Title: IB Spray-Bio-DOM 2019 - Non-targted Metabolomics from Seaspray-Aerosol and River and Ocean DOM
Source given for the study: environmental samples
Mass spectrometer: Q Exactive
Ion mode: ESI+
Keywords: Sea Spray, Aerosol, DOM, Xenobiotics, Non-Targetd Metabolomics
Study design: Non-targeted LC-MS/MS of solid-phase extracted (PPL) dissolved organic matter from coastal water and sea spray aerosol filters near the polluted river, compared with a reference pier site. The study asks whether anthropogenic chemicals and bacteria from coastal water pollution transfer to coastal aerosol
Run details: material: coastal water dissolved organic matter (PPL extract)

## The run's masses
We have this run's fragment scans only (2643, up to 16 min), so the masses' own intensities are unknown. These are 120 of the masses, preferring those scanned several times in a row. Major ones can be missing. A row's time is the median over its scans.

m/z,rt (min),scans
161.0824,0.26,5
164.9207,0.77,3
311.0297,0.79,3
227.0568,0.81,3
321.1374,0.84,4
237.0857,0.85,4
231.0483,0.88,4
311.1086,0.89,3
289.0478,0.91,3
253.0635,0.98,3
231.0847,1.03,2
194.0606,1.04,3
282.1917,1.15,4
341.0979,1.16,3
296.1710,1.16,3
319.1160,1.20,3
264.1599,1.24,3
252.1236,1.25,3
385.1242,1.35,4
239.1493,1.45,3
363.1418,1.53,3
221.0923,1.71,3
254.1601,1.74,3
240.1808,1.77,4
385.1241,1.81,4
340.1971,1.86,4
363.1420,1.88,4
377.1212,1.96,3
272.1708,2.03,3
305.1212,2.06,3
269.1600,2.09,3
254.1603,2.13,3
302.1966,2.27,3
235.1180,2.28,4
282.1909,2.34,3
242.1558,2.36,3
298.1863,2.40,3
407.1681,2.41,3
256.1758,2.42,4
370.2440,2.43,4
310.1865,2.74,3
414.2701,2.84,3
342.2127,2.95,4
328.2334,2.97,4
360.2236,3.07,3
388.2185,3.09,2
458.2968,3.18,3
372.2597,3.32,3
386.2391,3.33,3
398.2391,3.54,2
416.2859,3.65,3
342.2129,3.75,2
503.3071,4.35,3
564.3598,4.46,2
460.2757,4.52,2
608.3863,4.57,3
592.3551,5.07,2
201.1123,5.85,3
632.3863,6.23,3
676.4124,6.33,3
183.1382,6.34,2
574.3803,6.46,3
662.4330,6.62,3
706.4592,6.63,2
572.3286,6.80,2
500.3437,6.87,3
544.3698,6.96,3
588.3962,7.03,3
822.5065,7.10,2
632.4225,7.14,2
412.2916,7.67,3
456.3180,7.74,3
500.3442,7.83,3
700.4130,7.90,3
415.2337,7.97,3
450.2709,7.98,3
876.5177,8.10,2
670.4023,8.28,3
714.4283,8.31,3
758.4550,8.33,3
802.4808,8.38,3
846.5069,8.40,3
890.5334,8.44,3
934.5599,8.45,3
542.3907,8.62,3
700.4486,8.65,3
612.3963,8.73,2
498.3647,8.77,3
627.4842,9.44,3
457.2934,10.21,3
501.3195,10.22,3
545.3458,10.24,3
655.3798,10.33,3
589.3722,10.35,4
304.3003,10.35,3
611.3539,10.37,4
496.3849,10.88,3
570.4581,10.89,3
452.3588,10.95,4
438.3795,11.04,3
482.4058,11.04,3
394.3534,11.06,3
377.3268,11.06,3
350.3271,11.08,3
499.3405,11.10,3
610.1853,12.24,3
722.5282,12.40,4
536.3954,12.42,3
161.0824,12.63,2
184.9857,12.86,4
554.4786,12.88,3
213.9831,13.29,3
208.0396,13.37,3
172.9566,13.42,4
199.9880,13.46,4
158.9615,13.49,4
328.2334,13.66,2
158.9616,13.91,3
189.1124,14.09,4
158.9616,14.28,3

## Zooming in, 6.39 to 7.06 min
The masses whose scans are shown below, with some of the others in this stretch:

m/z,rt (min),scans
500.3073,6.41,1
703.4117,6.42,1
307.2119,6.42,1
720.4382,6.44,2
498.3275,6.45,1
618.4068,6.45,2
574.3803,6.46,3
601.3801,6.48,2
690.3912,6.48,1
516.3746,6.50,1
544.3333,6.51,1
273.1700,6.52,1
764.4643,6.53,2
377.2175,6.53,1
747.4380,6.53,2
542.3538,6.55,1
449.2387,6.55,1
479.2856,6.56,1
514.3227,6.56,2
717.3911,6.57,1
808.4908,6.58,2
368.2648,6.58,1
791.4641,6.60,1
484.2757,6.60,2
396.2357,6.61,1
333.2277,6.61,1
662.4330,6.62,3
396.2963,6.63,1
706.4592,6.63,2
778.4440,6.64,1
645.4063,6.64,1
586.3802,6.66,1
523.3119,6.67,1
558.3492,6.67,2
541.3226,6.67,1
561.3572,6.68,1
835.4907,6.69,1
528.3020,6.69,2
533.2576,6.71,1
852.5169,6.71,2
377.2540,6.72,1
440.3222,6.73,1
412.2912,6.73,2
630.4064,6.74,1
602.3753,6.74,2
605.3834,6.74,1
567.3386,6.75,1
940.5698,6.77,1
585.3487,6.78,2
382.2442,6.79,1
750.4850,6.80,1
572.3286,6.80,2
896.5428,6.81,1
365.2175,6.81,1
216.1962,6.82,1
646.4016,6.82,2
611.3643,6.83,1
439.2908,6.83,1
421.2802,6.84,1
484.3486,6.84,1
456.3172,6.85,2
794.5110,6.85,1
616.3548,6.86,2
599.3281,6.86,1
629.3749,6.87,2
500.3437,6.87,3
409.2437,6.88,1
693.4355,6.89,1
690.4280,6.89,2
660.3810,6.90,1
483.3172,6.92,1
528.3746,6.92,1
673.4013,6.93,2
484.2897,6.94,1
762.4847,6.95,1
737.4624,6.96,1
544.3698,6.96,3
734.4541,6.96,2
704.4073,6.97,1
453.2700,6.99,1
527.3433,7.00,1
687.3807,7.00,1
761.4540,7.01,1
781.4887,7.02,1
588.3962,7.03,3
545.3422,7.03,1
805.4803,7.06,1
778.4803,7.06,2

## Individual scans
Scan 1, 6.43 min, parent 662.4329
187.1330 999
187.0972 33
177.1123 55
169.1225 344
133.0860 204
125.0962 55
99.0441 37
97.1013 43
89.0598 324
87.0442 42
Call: Likely formula C30H60O14 ([M+NH4]+, ion C30H64NO14+). Likely class: Fatty Acyls.
Peaks: 187.1330: C10H19O3+; 169.1225: C10H17O2+; 125.0962: C8H13O+; 97.1013: C7H13+; 89.0598: C4H9O2+; 87.0442: C4H7O2+
Possible structures for C30H60O14 [M+NH4]+ (probability): O=C(CCCCCCCO)OCCOCCOCCOCCOCCOCCOCCOCCOCCOCCOCCO (in silico), p=0.16; none of these, p=0.84

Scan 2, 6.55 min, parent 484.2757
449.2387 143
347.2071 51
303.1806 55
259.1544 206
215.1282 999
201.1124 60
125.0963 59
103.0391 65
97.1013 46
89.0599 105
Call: Likely formula C21H38O11 ([M+NH4]+, ion C21H42NO11+).
Peaks: 449.2387: C21H37O10+ (H2O + NH3 lost); 347.2071: C17H31O7+ (C4H11NO4 lost); 303.1806: C15H27O6+ (C6H15NO5 lost); 259.1544: C13H23O5+; 215.1282: C11H19O4+; 201.1124: C10H17O4+; 125.0963: C8H13O+; 103.0391: C4H7O3+; 97.1013: C7H13+; 89.0599: C4H9O2+
Possible structures for C21H38O11 [M+NH4]+ (probability): O=C(O)CCCCCCCC(=O)OCCOCCOCCOCCOCCOCC(=O)O (in silico), p=0.12; none of these, p=0.88

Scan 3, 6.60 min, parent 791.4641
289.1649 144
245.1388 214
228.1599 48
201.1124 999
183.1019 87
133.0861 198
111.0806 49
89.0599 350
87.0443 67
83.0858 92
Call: Best ion formula, uncertain: C36H71O18+. This ion alone may not settle the call.
Peaks: 289.1649: C14H25O6+; 245.1388: C12H21O5+; 201.1124: C10H17O4+; 183.1019: C10H15O3+; 111.0806: C7H11O+; 89.0599: C4H9O2+; 87.0443: C4H7O2+; 83.0858: C6H11+

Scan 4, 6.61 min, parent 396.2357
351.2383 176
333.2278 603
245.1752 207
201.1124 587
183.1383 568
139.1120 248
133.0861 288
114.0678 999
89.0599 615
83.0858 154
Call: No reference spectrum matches. No confident formula. By mass alone: 139.1120 C9H15O+, 89.0599 C4H9O2+, 83.0858 C6H11+.

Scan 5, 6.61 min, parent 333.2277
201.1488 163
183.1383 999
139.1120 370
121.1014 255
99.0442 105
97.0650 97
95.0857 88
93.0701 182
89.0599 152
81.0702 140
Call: Composition C17H33O6+; not identified further.
Peaks: 201.1488: C11H21O3+ (C6H12O3 lost); 183.1383: C11H19O2+ (C6H14O4 lost); 139.1120: C9H15O+ (C8H18O5 lost); 121.1014: C9H13+; 99.0442: C5H7O2+; 97.0650: C6H9O+; 95.0857: C7H11+; 93.0701: C7H9+; 89.0599: C4H9O2+; 81.0702: C6H9+

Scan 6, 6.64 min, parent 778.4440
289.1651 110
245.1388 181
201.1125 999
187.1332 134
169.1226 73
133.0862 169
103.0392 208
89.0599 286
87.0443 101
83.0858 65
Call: Likely formula C17H32O9 ([2M+NH4]+, ion C34H68NO18+). Likely class: Carboxylic acids and derivatives. This ion alone may not settle the call.
Peaks: 289.1651: C14H25O6+; 245.1388: C12H21O5+; 201.1125: C10H17O4+; 187.1332: C10H19O3+; 169.1226: C10H17O2+; 103.0392: C4H7O3+; 89.0599: C4H9O2+; 87.0443: C4H7O2+; 83.0858: C6H11+

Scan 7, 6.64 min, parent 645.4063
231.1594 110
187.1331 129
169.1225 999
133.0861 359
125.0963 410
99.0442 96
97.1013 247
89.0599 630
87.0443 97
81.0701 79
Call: This mass peaks at the same time as that of scan 1, and the two masses fit one molecule, C30H60O14, as [M+NH4]+ there and [M+H]+ here. The ion is then C30H61O14+.
Peaks: 231.1594: C12H23O4+; 187.1331: C10H19O3+; 169.1225: C10H17O2+; 125.0963: C8H13O+; 99.0442: C5H7O2+; 97.1013: C7H13+; 89.0599: C4H9O2+; 87.0443: C4H7O2+; 81.0701: C6H9+

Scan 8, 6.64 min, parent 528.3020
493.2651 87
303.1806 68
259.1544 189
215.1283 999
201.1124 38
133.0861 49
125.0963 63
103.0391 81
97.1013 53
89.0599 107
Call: Likely formula C23H42O12 ([M+NH4]+, ion C23H46NO12+). Likely class: Carboxylic acids and derivatives.
Peaks: 493.2651: C23H41O11+ (H2O + NH3 lost); 303.1806: C15H27O6+; 259.1544: C13H23O5+; 215.1283: C11H19O4+; 125.0963: C8H13O+; 103.0391: C4H7O3+; 97.1013: C7H13+; 89.0599: C4H9O2+

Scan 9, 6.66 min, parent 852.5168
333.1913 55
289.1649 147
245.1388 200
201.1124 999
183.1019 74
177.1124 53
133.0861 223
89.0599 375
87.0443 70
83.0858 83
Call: Likely formula C38H74O19 ([M+NH4]+, ion C38H78NO19+).
Peaks: 333.1913: C16H29O7+; 289.1649: C14H25O6+; 245.1388: C12H21O5+; 201.1124: C10H17O4+; 183.1019: C10H15O3+; 89.0599: C4H9O2+; 87.0443: C4H7O2+; 83.0858: C6H11+
Possible structures for C38H74O19 [M+NH4]+ (probability): O=C(O)CCCCCCC(=O)OCCOCCOCCOCCOCCOCCOCCOCCOCCOCCOCCOCCOCCOCCOCCO (in silico), p=0.16; none of these, p=0.84

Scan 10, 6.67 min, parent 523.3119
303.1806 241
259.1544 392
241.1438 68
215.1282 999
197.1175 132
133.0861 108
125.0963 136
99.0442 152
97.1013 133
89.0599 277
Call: Composition C25H47O11+; not identified further. This ion alone may not settle the call.
Peaks: 303.1806: C15H27O6+; 259.1544: C13H23O5+; 241.1438: C13H21O4+; 215.1282: C11H19O4+; 197.1175: C11H17O3+; 125.0963: C8H13O+; 99.0442: C5H7O2+; 97.1013: C7H13+; 89.0599: C4H9O2+

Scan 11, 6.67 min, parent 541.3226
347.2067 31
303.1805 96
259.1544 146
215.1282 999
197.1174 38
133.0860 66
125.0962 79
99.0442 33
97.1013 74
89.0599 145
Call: Likely formula C25H48O12 ([M+H]+, ion C25H49O12+).
Peaks: 303.1805: C15H27O6+; 259.1544: C13H23O5+; 215.1282: C11H19O4+; 125.0962: C8H13O+; 97.1013: C7H13+; 89.0599: C4H9O2+
Possible structures for C25H48O12 [M+H]+ (probability): O=C(CCCCCCCC(=O)OCCOCCOCCOCCO)OCCOCCOCCOCCO (in silico), p=0.09; O=C(O)CCCCCCCC(=O)OCCOCCOCCOCCOCCOCCOCCOCCO (in silico), p=0.07; none of these, p=0.84

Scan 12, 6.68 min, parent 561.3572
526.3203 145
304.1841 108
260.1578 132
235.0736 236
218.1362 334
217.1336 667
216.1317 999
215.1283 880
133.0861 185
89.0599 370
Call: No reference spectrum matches. No confident formula. Precursor loses H2O + NH3 to 526.3203. By mass alone: 89.0599 C4H9O2+.

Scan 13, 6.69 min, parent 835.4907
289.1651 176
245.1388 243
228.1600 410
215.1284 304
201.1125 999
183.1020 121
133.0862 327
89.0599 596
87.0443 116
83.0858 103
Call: Elutes with scan 9, and the two masses fit one molecule, C38H74O19, as [M+NH4]+ there and [M+H]+ here. So this ion is probably C38H75O19+.
Peaks: 289.1651: C14H25O6+; 245.1388: C12H21O5+; 215.1284: C11H19O4+; 201.1125: C10H17O4+; 183.1020: C10H15O3+; 89.0599: C4H9O2+; 87.0443: C4H7O2+; 83.0858: C6H11+

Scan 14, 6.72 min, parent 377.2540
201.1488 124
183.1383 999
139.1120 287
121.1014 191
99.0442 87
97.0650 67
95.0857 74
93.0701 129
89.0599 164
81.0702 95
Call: Composition C19H37O7+; not identified further. This ion alone may not settle the call.
Peaks: 201.1488: C11H21O3+ (C8H16O4 lost); 183.1383: C11H19O2+ (C8H18O5 lost); 139.1120: C9H15O+; 121.1014: C9H13+; 99.0442: C5H7O2+; 97.0650: C6H9O+; 95.0857: C7H11+; 93.0701: C7H9+; 89.0599: C4H9O2+; 81.0702: C6H9+

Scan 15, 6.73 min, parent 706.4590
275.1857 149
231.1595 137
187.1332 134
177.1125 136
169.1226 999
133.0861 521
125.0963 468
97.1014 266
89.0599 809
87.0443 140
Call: Likely formula C32H64O15 ([M+NH4]+, ion C32H68NO15+).
Peaks: 275.1857: C14H27O5+; 231.1595: C12H23O4+; 187.1332: C10H19O3+; 169.1226: C10H17O2+; 125.0963: C8H13O+; 97.1014: C7H13+; 89.0599: C4H9O2+; 87.0443: C4H7O2+

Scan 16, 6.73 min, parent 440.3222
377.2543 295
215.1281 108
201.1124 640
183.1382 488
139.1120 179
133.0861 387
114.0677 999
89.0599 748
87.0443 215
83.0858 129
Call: Likely formula C21H42O8 ([M+NH4]+, ion C21H46NO8+).
Peaks: 377.2543: C19H37O7+; 215.1281: C11H19O4+; 201.1124: C10H17O4+; 183.1382: C11H19O2+; 139.1120: C9H15O+; 89.0599: C4H9O2+; 87.0443: C4H7O2+; 83.0858: C6H11+

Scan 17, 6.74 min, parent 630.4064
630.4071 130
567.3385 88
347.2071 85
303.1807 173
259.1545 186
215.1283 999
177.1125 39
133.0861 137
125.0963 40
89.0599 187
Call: Likely formula C29H56O13 ([M+NH4]+, ion C29H60NO13+).
Peaks: 630.4071: C29H60NO13+ (precursor); 567.3385: C27H51O12+; 303.1807: C15H27O6+; 259.1545: C13H23O5+; 215.1283: C11H19O4+; 125.0963: C8H13O+; 89.0599: C4H9O2+

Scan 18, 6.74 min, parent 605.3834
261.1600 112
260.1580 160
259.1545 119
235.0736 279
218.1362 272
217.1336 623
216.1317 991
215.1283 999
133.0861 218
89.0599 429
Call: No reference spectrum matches. No confident formula. By mass alone: 89.0599 C4H9O2+.

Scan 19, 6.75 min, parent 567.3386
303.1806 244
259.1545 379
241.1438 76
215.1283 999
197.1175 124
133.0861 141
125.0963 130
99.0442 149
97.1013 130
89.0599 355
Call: Likely formula C27H50O12 ([M+H]+, ion C27H51O12+).
Peaks: 303.1806: C15H27O6+; 259.1545: C13H23O5+; 241.1438: C13H21O4+; 215.1283: C11H19O4+; 197.1175: C11H17O3+; 125.0963: C8H13O+; 99.0442: C5H7O2+; 97.1013: C7H13+; 89.0599: C4H9O2+

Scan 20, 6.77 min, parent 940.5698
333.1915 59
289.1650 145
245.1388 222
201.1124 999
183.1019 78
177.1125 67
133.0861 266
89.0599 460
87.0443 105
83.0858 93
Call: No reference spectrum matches. No confident formula. By mass alone: 89.0599 C4H9O2+, 87.0443 C4H7O2+, 83.0858 C6H11+.

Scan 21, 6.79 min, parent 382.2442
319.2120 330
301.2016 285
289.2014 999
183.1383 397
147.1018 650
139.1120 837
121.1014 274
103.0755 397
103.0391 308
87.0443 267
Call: Likely formula C17H32O8 ([M+NH4]+, ion C17H36NO8+).
Peaks: 319.2120: C16H31O6+ (CH5NO2 lost); 301.2016: C16H29O5+; 289.2014: C15H29O5+ (C2H7NO3 lost); 183.1383: C11H19O2+; 147.1018: C7H15O3+; 139.1120: C9H15O+; 121.1014: C9H13+; 103.0755: C5H11O2+; 103.0391: C4H7O3+; 87.0443: C4H7O2+

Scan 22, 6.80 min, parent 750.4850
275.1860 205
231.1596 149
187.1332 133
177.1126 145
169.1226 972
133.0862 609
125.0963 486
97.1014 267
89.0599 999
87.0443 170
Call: Likely formula C34H68O16 ([M+NH4]+, ion C34H72NO16+).
Peaks: 275.1860: C14H27O5+; 231.1596: C12H23O4+; 187.1332: C10H19O3+; 169.1226: C10H17O2+; 125.0963: C8H13O+; 97.1014: C7H13+; 89.0599: C4H9O2+; 87.0443: C4H7O2+

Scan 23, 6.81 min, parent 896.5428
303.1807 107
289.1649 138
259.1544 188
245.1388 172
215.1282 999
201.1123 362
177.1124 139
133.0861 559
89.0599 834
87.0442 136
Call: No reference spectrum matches. No confident formula. By mass alone: 89.0599 C4H9O2+, 87.0442 C4H7O2+.

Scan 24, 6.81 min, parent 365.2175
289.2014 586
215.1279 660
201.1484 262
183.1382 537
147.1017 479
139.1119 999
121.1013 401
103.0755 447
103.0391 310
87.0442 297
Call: Comes out with scan 21, and together they fit one molecule, C17H32O8, as [M+NH4]+ there and [M+H]+ here. That would make the ion C17H33O8+.
Peaks: 289.2014: C15H29O5+ (C2H4O3 lost); 215.1279: C11H19O4+ (C6H14O4 lost); 201.1484: C11H21O3+ (C6H12O5 lost); 183.1382: C11H19O2+ (C6H14O6 lost); 147.1017: C7H15O3+; 139.1119: C9H15O+; 121.1013: C9H13+; 103.0755: C5H11O2+; 103.0391: C4H7O3+; 87.0442: C4H7O2+

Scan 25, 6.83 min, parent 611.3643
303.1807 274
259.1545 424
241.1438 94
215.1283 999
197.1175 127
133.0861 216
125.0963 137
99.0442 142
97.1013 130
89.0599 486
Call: Best ion formula, uncertain: C29H55O13+.
Peaks: 303.1807: C15H27O6+; 259.1545: C13H23O5+; 241.1438: C13H21O4+; 215.1283: C11H19O4+; 197.1175: C11H17O3+; 125.0963: C8H13O+; 99.0442: C5H7O2+; 97.1013: C7H13+; 89.0599: C4H9O2+

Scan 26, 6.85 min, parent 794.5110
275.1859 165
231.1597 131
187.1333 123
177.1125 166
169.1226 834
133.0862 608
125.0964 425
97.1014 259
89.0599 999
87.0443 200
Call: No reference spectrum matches. No confident formula. By mass alone: 169.1226 C10H17O2+, 125.0964 C8H13O+, 97.1014 C7H13+, 89.0599 C4H9O2+, 87.0443 C4H7O2+.

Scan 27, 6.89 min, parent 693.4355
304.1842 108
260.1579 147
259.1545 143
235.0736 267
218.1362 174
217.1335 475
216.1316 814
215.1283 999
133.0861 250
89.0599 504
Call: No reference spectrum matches. No confident formula. By mass alone: 89.0599 C4H9O2+.

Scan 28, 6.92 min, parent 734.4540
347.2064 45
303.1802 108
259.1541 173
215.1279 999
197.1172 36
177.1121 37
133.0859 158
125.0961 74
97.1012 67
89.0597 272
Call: Likely formula C33H64O16 ([M+NH4]+, ion C33H68NO16+).
Peaks: 347.2064: C17H31O7+; 303.1802: C15H27O6+; 259.1541: C13H23O5+; 215.1279: C11H19O4+; 125.0961: C8H13O+; 97.1012: C7H13+; 89.0597: C4H9O2+

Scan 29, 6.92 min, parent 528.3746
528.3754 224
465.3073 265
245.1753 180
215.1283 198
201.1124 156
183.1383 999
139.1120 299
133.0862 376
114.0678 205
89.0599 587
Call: Likely formula C25H50O10 ([M+NH4]+, ion C25H54NO10+).
Peaks: 528.3754: C25H54NO10+ (precursor); 465.3073: C23H45O9+; 245.1753: C13H25O4+; 215.1283: C11H19O4+; 201.1124: C10H17O4+; 183.1383: C11H19O2+; 139.1120: C9H15O+; 89.0599: C4H9O2+

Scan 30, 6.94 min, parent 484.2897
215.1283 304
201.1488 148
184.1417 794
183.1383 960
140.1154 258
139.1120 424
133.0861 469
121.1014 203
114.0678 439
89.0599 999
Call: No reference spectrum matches. No confident formula. By mass alone: 139.1120 C9H15O+, 121.1014 C9H13+, 89.0599 C4H9O2+.

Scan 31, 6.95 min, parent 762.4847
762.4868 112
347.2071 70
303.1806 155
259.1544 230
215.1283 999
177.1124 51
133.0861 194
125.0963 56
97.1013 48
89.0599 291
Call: Likely formula C35H68O16 ([M+NH4]+, ion C35H72NO16+).
Peaks: 762.4868: C35H72NO16+ (precursor); 347.2071: C17H31O7+; 303.1806: C15H27O6+; 259.1544: C13H23O5+; 215.1283: C11H19O4+; 125.0963: C8H13O+; 97.1013: C7H13+; 89.0599: C4H9O2+

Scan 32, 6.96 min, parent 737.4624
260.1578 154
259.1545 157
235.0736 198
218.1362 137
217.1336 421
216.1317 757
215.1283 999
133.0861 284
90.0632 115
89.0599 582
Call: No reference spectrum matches. No confident formula. By mass alone: 89.0599 C4H9O2+.

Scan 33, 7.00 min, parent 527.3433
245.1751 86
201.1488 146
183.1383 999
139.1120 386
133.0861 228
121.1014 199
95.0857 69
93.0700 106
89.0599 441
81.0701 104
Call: Likely formula C25H50O11 ([M+H]+, ion C25H51O11+).
Peaks: 245.1751: C13H25O4+; 201.1488: C11H21O3+; 183.1383: C11H19O2+; 139.1120: C9H15O+; 121.1014: C9H13+; 95.0857: C7H11+; 93.0700: C7H9+; 89.0599: C4H9O2+; 81.0701: C6H9+

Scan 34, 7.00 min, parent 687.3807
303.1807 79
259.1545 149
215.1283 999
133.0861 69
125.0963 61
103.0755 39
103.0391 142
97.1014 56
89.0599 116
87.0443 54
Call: Composition C31H59O16+; not identified further. This ion alone may not settle the call.
Peaks: 303.1807: C15H27O6+; 259.1545: C13H23O5+; 215.1283: C11H19O4+; 125.0963: C8H13O+; 103.0391: C4H7O3+; 97.1014: C7H13+; 89.0599: C4H9O2+; 87.0443: C4H7O2+

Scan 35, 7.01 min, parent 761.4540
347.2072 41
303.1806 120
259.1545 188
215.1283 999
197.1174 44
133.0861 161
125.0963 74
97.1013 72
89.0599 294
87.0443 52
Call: Composition C35H69O17+; not identified further.
Peaks: 347.2072: C17H31O7+; 303.1806: C15H27O6+; 259.1545: C13H23O5+; 215.1283: C11H19O4+; 197.1174: C11H17O3+; 125.0963: C8H13O+; 97.1013: C7H13+; 89.0599: C4H9O2+; 87.0443: C4H7O2+

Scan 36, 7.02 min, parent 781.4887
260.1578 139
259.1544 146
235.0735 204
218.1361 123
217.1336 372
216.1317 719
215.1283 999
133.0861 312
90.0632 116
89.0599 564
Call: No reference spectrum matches. No confident formula. By mass alone: 89.0599 C4H9O2+.

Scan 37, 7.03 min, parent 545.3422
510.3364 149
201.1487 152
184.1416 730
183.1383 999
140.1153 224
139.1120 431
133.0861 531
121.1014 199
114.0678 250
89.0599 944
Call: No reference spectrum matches. No confident formula. By mass alone: 139.1120 C9H15O+, 121.1014 C9H13+, 89.0599 C4H9O2+.

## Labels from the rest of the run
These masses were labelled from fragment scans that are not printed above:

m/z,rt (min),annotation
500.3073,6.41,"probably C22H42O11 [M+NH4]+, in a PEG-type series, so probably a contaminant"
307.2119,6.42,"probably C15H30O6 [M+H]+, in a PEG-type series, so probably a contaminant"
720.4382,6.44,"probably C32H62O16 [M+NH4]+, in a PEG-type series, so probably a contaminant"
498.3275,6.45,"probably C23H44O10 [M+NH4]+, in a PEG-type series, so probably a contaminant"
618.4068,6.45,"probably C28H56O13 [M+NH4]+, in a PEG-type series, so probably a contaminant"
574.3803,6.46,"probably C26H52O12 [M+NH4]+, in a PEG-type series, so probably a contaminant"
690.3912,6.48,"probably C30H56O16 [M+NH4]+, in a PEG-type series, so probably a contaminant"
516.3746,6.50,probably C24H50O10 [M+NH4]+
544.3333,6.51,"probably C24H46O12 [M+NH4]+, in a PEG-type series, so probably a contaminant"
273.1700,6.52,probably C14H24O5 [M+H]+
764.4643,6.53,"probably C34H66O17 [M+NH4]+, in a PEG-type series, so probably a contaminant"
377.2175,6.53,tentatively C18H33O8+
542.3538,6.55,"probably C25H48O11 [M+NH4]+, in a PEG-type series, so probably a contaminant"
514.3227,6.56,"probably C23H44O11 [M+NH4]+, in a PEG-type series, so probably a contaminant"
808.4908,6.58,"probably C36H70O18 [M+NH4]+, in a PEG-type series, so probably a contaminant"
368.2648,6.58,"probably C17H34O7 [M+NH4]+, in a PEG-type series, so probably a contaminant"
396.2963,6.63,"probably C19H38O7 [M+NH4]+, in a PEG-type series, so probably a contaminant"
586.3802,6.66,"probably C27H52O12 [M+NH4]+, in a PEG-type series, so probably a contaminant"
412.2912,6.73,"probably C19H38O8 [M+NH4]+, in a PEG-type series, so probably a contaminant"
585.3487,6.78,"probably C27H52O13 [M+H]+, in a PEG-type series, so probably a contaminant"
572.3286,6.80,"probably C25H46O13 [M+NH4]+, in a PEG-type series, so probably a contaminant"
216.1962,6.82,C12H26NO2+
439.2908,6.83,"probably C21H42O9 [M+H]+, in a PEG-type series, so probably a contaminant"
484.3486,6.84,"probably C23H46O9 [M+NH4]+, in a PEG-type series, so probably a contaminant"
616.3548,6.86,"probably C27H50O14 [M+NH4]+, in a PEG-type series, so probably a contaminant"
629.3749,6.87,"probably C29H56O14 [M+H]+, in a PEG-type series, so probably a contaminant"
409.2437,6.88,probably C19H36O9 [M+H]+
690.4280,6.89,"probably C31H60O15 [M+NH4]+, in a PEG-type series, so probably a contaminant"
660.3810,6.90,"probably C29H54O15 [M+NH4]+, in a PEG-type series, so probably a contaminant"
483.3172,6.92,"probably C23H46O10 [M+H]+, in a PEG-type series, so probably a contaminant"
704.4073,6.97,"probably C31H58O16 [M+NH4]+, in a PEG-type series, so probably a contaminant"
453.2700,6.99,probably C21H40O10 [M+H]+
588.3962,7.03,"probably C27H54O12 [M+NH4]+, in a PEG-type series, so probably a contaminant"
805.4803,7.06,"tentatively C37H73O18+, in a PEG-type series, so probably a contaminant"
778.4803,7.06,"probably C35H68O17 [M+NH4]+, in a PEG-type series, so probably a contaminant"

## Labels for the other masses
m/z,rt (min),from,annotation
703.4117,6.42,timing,"probably [M+H]+ of the molecule that gives 720.4382 (C32H62O16), in a PEG-type series, so probably a contaminant"
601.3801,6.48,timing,"probably [M+H]+ of the molecule that gives 618.4068 (C28H56O13), in a PEG-type series, so probably a contaminant"
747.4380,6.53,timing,"probably [M+H]+ of the molecule that gives 764.4643 (C34H66O17), in a PEG-type series, so probably a contaminant"
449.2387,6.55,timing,"probably [M+H-H2O]+ of the molecule that gives 484.2757 (C21H38O11), in a PEG-type series, so probably a contaminant"
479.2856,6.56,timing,"probably [M+H-H2O]+ of the molecule that gives 514.3227 (C23H44O11), in a PEG-type series, so probably a contaminant"
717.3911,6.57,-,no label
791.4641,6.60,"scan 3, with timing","probably [M+H]+ of the molecule that gives 808.4908 (C36H70O18), in a PEG-type series, so probably a contaminant"
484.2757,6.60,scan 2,"probably C21H38O11 [M+NH4]+, in a PEG-type series, so probably a contaminant"
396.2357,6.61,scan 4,no label
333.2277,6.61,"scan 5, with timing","probably [M+H-H2O]+ of the molecule that gives 368.2648 (C17H34O7), in a PEG-type series, so probably a contaminant"
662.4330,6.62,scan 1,"probably C30H60O14 [M+NH4]+, in a PEG-type series, so probably a contaminant"
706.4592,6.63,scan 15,"probably C32H64O15 [M+NH4]+, in a PEG-type series, so probably a contaminant"
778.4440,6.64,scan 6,"probably C17H32O9 [2M+NH4]+, in a PEG-type series, so probably a contaminant"
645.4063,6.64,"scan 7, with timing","probably [M+H]+ of the molecule that gives 662.4330 (C30H60O14), in a PEG-type series, so probably a contaminant"
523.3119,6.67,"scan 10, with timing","probably [M+H-H2O]+ of the molecule that gives 541.3226 (C25H48O12), in a PEG-type series, so probably a contaminant"
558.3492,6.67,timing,"probably [M+NH4]+ of the molecule that gives 541.3226 (C25H48O12), in a PEG-type series, so probably a contaminant"
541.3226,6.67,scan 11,"probably C25H48O12 [M+H]+, in a PEG-type series, so probably a contaminant"
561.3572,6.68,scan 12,no label
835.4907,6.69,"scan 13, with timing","probably [M+H]+ of the molecule that gives 852.5169 (C38H74O19), in a PEG-type series, so probably a contaminant"
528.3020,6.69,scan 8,"probably C23H42O12 [M+NH4]+, in a PEG-type series, so probably a contaminant"
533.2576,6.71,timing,"probably [M+Na]+ of the molecule that gives 528.3020 (C23H42O12), in a PEG-type series, so probably a contaminant"
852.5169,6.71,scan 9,"probably C38H74O19 [M+NH4]+, in a PEG-type series, so probably a contaminant"
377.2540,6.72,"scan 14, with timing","probably [M+H-H2O]+ of the molecule that gives 412.2912 (C19H38O8), in a PEG-type series, so probably a contaminant"
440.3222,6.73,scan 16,"probably C21H42O8 [M+NH4]+, in a PEG-type series, so probably a contaminant"
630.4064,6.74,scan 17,"probably C29H56O13 [M+NH4]+, in a PEG-type series, so probably a contaminant"
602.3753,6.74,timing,"probably [M+NH4]+ of the molecule that gives 585.3487 (C27H52O13), in a PEG-type series, so probably a contaminant"
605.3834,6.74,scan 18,no label
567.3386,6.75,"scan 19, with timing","probably [M+H-H2O]+ of the molecule that gives 585.3487 (C27H52O13), in a PEG-type series, so probably a contaminant"
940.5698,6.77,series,"probably an ethoxylated polymer, in a series 44.026 Da apart in neutral mass"
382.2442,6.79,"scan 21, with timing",probably [M+NH4]+ of the molecule that gives 365.2175 (C17H32O8)
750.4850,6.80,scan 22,"probably C34H68O16 [M+NH4]+, in a PEG-type series, so probably a contaminant"
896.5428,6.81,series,"probably an ethoxylated polymer, in a series 44.026 Da apart in neutral mass"
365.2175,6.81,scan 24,probably C17H32O8 [M+H]+
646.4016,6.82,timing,"probably [M+NH4]+ of the molecule that gives 629.3749 (C29H56O14), in a PEG-type series, so probably a contaminant"
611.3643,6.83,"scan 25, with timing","probably [M+H-H2O]+ of the molecule that gives 629.3749 (C29H56O14), in a PEG-type series, so probably a contaminant"
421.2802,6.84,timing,"probably [M+H-H2O]+ of the molecule that gives 439.2908 (C21H42O9), in a PEG-type series, so probably a contaminant"
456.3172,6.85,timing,"probably [M+NH4]+ of the molecule that gives 439.2908 (C21H42O9), in a PEG-type series, so probably a contaminant"
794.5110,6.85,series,"probably an ethoxylated polymer, in a series 44.026 Da apart in neutral mass"
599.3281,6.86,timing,"probably [M+H]+ of the molecule that gives 616.3548 (C27H50O14), in a PEG-type series, so probably a contaminant"
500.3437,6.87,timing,"probably [M+NH4]+ of the molecule that gives 483.3172 (C23H46O10), in a PEG-type series, so probably a contaminant"
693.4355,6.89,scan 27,no label
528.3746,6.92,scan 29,"probably C25H50O10 [M+NH4]+, in a PEG-type series, so probably a contaminant"
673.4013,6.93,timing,"probably [M+H]+ of the molecule that gives 690.4280 (C31H60O15), in a PEG-type series, so probably a contaminant"
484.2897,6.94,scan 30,no label
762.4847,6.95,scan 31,"probably C35H68O16 [M+NH4]+, in a PEG-type series, so probably a contaminant"
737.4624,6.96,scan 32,no label
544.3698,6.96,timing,"probably [M+NH4]+ of the molecule that gives 527.3433 (C25H50O11), in a PEG-type series, so probably a contaminant"
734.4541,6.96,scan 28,"probably C33H64O16 [M+NH4]+, in a PEG-type series, so probably a contaminant"
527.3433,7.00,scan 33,"probably C25H50O11 [M+H]+, in a PEG-type series, so probably a contaminant"
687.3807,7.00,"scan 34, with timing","probably [M+H]+ of the molecule that gives 704.4073 (C31H58O16), in a PEG-type series, so probably a contaminant"
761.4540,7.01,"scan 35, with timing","probably [M+H]+ of the molecule that gives 778.4803 (C35H68O17), in a PEG-type series, so probably a contaminant"
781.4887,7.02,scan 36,no label
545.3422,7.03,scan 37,no label

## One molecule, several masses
- At 6.44 min, 2 masses probably come from one molecule, C32H62O16, in a PEG-type series, so probably a contaminant: 720.4382 [M+NH4]+ and 703.4117 [M+H]+.
- At 6.45 min, 2 masses probably come from one molecule, C28H56O13, in a PEG-type series, so probably a contaminant: 618.4068 [M+NH4]+ and 601.3801 [M+H]+.
- At 6.53 min, 2 masses probably come from one molecule, C34H66O17, in a PEG-type series, so probably a contaminant: 764.4643 [M+NH4]+ and 747.4380 [M+H]+.
- At 6.56 min, 2 masses probably come from one molecule, C23H44O11, in a PEG-type series, so probably a contaminant: 514.3227 [M+NH4]+ and 479.2856 [M+H-H2O]+.
- At 6.58 min, 2 masses probably come from one molecule, C36H70O18, in a PEG-type series, so probably a contaminant: 808.4908 [M+NH4]+ and 791.4641 [M+H]+.
- At 6.58 min, 2 masses probably come from one molecule, C17H34O7, in a PEG-type series, so probably a contaminant: 368.2648 [M+NH4]+ and 333.2277 [M+H-H2O]+.
- At 6.60 min, 2 masses probably come from one molecule, C21H38O11, in a PEG-type series, so probably a contaminant: 484.2757 [M+NH4]+ and 449.2387 [M+H-H2O]+.
- At 6.62 min, 2 masses probably come from one molecule, C30H60O14, in a PEG-type series, so probably a contaminant: 662.4330 [M+NH4]+ and 645.4063 [M+H]+.
- At 6.67 min, 3 masses probably come from one molecule, C25H48O12, in a PEG-type series, so probably a contaminant: 541.3226 [M+H]+, 558.3492 [M+NH4]+ and 523.3119 [M+H-H2O]+.
- At 6.69 min, 2 masses probably come from one molecule, C23H42O12, in a PEG-type series, so probably a contaminant: 528.3020 [M+NH4]+ and 533.2576 [M+Na]+.
- At 6.71 min, 2 masses probably come from one molecule, C38H74O19, in a PEG-type series, so probably a contaminant: 852.5169 [M+NH4]+ and 835.4907 [M+H]+.
- At 6.73 min, 2 masses probably come from one molecule, C19H38O8, in a PEG-type series, so probably a contaminant: 412.2912 [M+NH4]+ and 377.2540 [M+H-H2O]+.
- At 6.78 min, 3 masses probably come from one molecule, C27H52O13, in a PEG-type series, so probably a contaminant: 585.3487 [M+H]+, 602.3753 [M+NH4]+ and 567.3386 [M+H-H2O]+.
- At 6.81 min, 2 masses probably come from one molecule, C17H32O8: 365.2175 [M+H]+ and 382.2442 [M+NH4]+.
- At 6.83 min, 3 masses probably come from one molecule, C21H42O9, in a PEG-type series, so probably a contaminant: 439.2908 [M+H]+, 456.3172 [M+NH4]+ and 421.2802 [M+H-H2O]+.
- At 6.86 min, 2 masses probably come from one molecule, C27H50O14, in a PEG-type series, so probably a contaminant: 616.3548 [M+NH4]+ and 599.3281 [M+H]+.
- At 6.87 min, 3 masses probably come from one molecule, C29H56O14, in a PEG-type series, so probably a contaminant: 629.3749 [M+H]+, 646.4016 [M+NH4]+ and 611.3643 [M+H-H2O]+.
- At 6.89 min, 2 masses probably come from one molecule, C31H60O15, in a PEG-type series, so probably a contaminant: 690.4280 [M+NH4]+ and 673.4013 [M+H]+.
- At 6.92 min, 2 masses probably come from one molecule, C23H46O10, in a PEG-type series, so probably a contaminant: 483.3172 [M+H]+ and 500.3437 [M+NH4]+.
- At 6.97 min, 2 masses probably come from one molecule, C31H58O16, in a PEG-type series, so probably a contaminant: 704.4073 [M+NH4]+ and 687.3807 [M+H]+.
- At 7.00 min, 2 masses probably come from one molecule, C25H50O11, in a PEG-type series, so probably a contaminant: 527.3433 [M+H]+ and 544.3698 [M+NH4]+.
- At 7.06 min, 2 masses probably come from one molecule, C35H68O17, in a PEG-type series, so probably a contaminant: 778.4803 [M+NH4]+ and 761.4540 [M+H]+.